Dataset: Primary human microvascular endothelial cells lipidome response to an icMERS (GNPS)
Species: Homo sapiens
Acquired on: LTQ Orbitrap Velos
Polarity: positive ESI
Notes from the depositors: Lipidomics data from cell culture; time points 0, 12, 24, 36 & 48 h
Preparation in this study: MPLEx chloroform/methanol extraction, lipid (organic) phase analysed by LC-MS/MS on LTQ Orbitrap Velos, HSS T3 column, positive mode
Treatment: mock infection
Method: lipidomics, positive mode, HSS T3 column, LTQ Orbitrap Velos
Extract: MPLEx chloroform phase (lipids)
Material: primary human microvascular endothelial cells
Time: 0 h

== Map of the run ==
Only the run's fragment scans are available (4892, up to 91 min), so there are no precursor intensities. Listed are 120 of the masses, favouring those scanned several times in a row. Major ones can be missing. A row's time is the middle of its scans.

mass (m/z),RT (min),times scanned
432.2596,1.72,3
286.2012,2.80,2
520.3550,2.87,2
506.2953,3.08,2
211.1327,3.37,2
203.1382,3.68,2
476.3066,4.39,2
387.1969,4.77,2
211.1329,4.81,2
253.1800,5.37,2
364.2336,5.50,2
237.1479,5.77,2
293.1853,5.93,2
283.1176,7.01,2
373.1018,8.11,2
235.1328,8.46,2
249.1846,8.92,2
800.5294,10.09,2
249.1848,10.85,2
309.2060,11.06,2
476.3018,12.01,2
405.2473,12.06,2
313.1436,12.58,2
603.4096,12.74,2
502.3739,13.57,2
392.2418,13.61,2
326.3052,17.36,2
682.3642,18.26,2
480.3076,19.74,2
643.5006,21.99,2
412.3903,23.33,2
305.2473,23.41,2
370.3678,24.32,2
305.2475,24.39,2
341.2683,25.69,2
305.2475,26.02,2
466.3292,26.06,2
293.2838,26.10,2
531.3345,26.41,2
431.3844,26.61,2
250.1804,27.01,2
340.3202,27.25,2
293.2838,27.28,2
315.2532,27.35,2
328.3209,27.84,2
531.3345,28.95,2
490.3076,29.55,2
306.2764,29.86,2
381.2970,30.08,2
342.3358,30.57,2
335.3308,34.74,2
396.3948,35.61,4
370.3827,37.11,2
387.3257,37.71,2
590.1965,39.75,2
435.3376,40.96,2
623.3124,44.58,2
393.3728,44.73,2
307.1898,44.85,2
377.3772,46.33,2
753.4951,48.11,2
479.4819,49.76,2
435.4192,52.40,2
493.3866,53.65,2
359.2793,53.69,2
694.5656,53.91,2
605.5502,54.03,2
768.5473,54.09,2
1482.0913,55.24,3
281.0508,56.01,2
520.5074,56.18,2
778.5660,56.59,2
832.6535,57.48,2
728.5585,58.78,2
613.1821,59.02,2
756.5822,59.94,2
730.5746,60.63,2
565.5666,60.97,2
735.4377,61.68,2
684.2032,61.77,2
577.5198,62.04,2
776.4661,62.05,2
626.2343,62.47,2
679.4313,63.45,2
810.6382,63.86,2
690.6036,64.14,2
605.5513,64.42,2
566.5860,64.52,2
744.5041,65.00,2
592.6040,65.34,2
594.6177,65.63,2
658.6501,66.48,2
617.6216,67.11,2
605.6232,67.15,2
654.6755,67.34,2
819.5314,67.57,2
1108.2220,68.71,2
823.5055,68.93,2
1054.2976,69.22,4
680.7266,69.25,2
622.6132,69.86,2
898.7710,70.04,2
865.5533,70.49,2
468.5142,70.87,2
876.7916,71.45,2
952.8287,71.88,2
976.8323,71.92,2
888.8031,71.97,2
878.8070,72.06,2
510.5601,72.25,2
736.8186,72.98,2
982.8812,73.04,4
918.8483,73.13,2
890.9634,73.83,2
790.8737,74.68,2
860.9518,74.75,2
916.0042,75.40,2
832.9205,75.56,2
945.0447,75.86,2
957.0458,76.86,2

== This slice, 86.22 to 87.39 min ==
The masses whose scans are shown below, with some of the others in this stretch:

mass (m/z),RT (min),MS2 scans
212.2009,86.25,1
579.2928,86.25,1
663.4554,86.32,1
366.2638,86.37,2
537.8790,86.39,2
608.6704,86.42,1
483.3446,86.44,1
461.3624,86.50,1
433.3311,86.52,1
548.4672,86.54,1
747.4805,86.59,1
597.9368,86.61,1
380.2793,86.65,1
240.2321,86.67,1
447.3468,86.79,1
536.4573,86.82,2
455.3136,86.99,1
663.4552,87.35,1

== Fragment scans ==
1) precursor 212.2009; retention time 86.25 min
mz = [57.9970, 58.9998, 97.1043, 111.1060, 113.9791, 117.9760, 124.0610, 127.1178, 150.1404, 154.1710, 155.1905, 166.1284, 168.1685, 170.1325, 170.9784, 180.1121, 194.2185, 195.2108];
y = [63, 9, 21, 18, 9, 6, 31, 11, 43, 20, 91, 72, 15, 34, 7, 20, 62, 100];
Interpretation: Best ion formula, uncertain: C13H26NO+. Much of the strong signal is not assigned to this ion.

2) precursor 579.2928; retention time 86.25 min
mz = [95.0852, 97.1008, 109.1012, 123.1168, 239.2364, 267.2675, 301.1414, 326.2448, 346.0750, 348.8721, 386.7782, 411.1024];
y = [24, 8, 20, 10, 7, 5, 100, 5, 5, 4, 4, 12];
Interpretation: Best ion formula, uncertain: C32H44NaO8+. Estimated probability 0.59.
Fragment ions: 95.0852 C7H11+; 97.1008 C7H13+; 109.1012 C8H13+; 123.1168 C9H15+; 239.2364 C16H31O+; 267.2675 C18H35O+; 301.1414 C16H22NaO4+

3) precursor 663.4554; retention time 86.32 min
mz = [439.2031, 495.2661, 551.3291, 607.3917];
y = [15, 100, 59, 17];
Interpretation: Tris(2,4-di-tert-butylphenyl)phosphate, C42H63O4P, [M+H]+, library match (level 2). SMILES CC(C)(C)c1ccc(OP(=O)(Oc2ccc(C(C)(C)C)cc2C(C)(C)C)Oc2ccc(C(C)(C)C)cc2C(C)(C)C)c(C(C)(C)C)c1 A positional isomer or stereoisomer could give the same spectrum.
Fragment ions: 439.2031 C26H32O4P+; 495.2661 C30H40O4P+ (loss of C12H24); 551.3291 C34H48O4P+ (loss of C8H16); 607.3917 C38H56O4P+ (loss of C4H8)

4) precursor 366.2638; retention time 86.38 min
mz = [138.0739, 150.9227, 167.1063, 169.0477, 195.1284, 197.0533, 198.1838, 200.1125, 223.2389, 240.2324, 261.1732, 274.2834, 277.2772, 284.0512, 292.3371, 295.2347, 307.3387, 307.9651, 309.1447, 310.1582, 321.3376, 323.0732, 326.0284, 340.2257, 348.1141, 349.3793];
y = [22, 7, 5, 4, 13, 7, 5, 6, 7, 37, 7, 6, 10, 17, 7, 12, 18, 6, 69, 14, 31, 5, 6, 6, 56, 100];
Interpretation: Best ion formula, uncertain: C21H36NO4+. Much of the strong signal is not assigned to this ion.

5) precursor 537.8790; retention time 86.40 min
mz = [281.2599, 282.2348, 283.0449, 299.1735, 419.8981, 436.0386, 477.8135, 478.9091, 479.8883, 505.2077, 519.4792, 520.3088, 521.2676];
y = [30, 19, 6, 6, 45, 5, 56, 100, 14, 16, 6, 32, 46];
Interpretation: Reads as inorganic or metal-containing ion. A better scan would help confirm this. Estimated probability 0.78.

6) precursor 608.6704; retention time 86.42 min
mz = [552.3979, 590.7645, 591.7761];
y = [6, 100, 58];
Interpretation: Reads as inorganic or metal-containing ion. Estimated probability 0.80.

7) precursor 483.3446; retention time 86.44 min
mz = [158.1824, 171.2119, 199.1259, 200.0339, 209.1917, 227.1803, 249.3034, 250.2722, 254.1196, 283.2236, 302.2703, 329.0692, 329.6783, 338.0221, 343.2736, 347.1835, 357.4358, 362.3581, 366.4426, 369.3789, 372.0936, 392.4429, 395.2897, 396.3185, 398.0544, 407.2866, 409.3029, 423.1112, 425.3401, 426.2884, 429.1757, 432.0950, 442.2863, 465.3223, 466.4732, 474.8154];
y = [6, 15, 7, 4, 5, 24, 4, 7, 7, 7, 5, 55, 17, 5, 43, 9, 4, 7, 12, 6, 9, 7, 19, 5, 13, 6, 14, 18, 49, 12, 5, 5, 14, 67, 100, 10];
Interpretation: Ion formula C29H48NaO4+; adduct and structure open. A better scan would help confirm this.

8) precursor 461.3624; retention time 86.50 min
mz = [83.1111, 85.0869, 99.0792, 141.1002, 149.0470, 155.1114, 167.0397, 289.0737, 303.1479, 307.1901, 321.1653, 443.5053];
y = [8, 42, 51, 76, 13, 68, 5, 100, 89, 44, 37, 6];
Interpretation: Best ion formula, uncertain: C29H49O4+. This ion alone may not settle the call. Much of the strong signal is not assigned to this ion.

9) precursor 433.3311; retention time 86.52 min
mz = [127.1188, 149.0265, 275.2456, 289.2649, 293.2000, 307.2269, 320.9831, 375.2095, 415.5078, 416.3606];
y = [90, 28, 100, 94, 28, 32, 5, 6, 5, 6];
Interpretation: Best ion formula, uncertain: C27H45O4+. A better scan would help confirm this. Much of the strong signal is not assigned to this ion.

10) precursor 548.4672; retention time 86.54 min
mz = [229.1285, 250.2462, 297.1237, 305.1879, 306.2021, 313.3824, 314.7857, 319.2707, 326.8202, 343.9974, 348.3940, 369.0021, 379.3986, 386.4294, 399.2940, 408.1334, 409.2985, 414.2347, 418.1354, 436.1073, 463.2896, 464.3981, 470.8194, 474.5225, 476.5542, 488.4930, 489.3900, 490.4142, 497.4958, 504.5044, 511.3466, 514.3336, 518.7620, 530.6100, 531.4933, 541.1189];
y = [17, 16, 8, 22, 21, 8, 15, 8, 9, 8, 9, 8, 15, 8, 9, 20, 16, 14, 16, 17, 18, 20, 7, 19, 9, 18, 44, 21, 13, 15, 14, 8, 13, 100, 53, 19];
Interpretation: Best ion formula, uncertain: C34H62NO4+. A better scan would help confirm this. Much of the strong signal is not assigned to this ion.

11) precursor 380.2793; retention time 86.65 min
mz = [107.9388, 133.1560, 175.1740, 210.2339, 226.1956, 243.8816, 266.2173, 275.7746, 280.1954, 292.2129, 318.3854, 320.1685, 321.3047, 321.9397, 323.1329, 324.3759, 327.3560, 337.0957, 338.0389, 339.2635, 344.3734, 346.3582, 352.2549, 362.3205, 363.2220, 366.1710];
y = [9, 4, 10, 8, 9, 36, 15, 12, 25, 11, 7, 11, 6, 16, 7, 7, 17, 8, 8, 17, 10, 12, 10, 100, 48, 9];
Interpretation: Best ion formula, uncertain: C22H38NO4+. Much of the strong signal is not assigned to this ion.

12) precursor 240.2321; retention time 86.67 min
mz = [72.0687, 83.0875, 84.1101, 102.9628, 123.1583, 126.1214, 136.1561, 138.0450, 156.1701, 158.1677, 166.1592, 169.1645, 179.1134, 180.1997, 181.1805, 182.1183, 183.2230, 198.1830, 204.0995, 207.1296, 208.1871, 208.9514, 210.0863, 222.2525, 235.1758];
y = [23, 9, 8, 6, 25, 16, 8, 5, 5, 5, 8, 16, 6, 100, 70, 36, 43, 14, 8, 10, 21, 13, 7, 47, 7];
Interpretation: Best ion formula, uncertain: C15H30NO+. A better scan would help confirm this. Much of the strong signal is not assigned to this ion.

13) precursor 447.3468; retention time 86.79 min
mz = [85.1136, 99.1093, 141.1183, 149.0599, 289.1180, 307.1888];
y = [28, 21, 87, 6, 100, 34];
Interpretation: Likely formula C28H46O4 ([M+H]+, ion C28H47O4+). Much of the strong signal is not assigned to this ion.

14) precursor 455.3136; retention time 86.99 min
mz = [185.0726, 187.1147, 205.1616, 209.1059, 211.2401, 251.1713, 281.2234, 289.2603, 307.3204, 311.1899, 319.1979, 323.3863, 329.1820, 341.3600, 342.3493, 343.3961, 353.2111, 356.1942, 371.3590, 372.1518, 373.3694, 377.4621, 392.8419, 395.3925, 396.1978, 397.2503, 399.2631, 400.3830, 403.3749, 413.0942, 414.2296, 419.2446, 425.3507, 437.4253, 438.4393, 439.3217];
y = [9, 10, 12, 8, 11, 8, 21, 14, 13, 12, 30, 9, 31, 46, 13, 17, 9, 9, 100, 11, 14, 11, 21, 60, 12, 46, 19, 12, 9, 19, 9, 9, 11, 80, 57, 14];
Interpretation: Best ion formula, uncertain: C27H44NaO4+. This ion alone may not settle the call. Much of the strong signal is not assigned to this ion.

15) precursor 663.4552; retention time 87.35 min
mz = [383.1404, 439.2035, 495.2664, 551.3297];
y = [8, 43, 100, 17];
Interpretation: [M+H]+, C42H63O4P, c1(C(C)(C)C)ccc(OP(=O)(Oc2ccc(C(C)(C)C)cc2C(C)(C)C)Oc2ccc(C(C)(C)C)cc2C(C)(C)C)c(C(C)(C)C)c1, Tris(2,4-di-tert-butylphenyl)phosphate [level 2]. Class: Organic acids and derivatives / Organic phosphoric acids and derivatives.
Fragment ions: 383.1404 C22H24O4P+; 439.2035 C26H32O4P+; 495.2664 C30H40O4P+ (loss of C12H24); 551.3297 C34H48O4P+ (loss of C8H16)

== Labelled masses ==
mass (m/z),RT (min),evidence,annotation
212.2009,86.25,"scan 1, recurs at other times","tentatively C13H26NO+ (the spectrum may be mixed) (perhaps background, or a peak's tail)"
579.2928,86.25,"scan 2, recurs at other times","tentatively C32H44NaO8+ (perhaps background, or a peak's tail)"
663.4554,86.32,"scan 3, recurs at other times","putatively Tris(2,4-di-tert-butylphenyl)phosphate, C42H63O4P [M+H]+, usually a lab contaminant (perhaps background, or a peak's tail)"
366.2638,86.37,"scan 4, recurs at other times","tentatively C21H36NO4+ (the spectrum may be mixed) (perhaps background, or a peak's tail)"
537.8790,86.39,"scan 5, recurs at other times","probably an inorganic or metal-containing ion (perhaps background, or a peak's tail)"
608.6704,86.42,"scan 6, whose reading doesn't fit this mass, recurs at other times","no label (perhaps background, or a peak's tail)"
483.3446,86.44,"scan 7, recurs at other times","probably C29H48NaO4+ (perhaps background, or a peak's tail)"
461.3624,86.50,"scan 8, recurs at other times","tentatively C29H49O4+ (the spectrum may be mixed) (perhaps background, or a peak's tail)"
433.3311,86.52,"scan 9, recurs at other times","tentatively C27H45O4+ (the spectrum may be mixed) (perhaps background, or a peak's tail)"
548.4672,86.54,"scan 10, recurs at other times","tentatively C34H62NO4+ (the spectrum may be mixed) (perhaps background, or a peak's tail)"
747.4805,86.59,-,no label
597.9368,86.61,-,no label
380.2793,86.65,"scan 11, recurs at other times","tentatively C22H38NO4+ (the spectrum may be mixed) (perhaps background, or a peak's tail)"
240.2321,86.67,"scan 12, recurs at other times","tentatively C15H30NO+ (the spectrum may be mixed) (perhaps background, or a peak's tail)"
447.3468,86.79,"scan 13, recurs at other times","probably C28H46O4 [M+H]+ (the spectrum may be mixed) (perhaps background, or a peak's tail)"
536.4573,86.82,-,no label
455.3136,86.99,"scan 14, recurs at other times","tentatively C27H44NaO4+ (the spectrum may be mixed) (perhaps background, or a peak's tail)"
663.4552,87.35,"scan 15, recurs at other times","putatively Tris(2,4-di-tert-butylphenyl)phosphate, C42H63O4P [M+H]+, usually a lab contaminant (perhaps background, or a peak's tail)"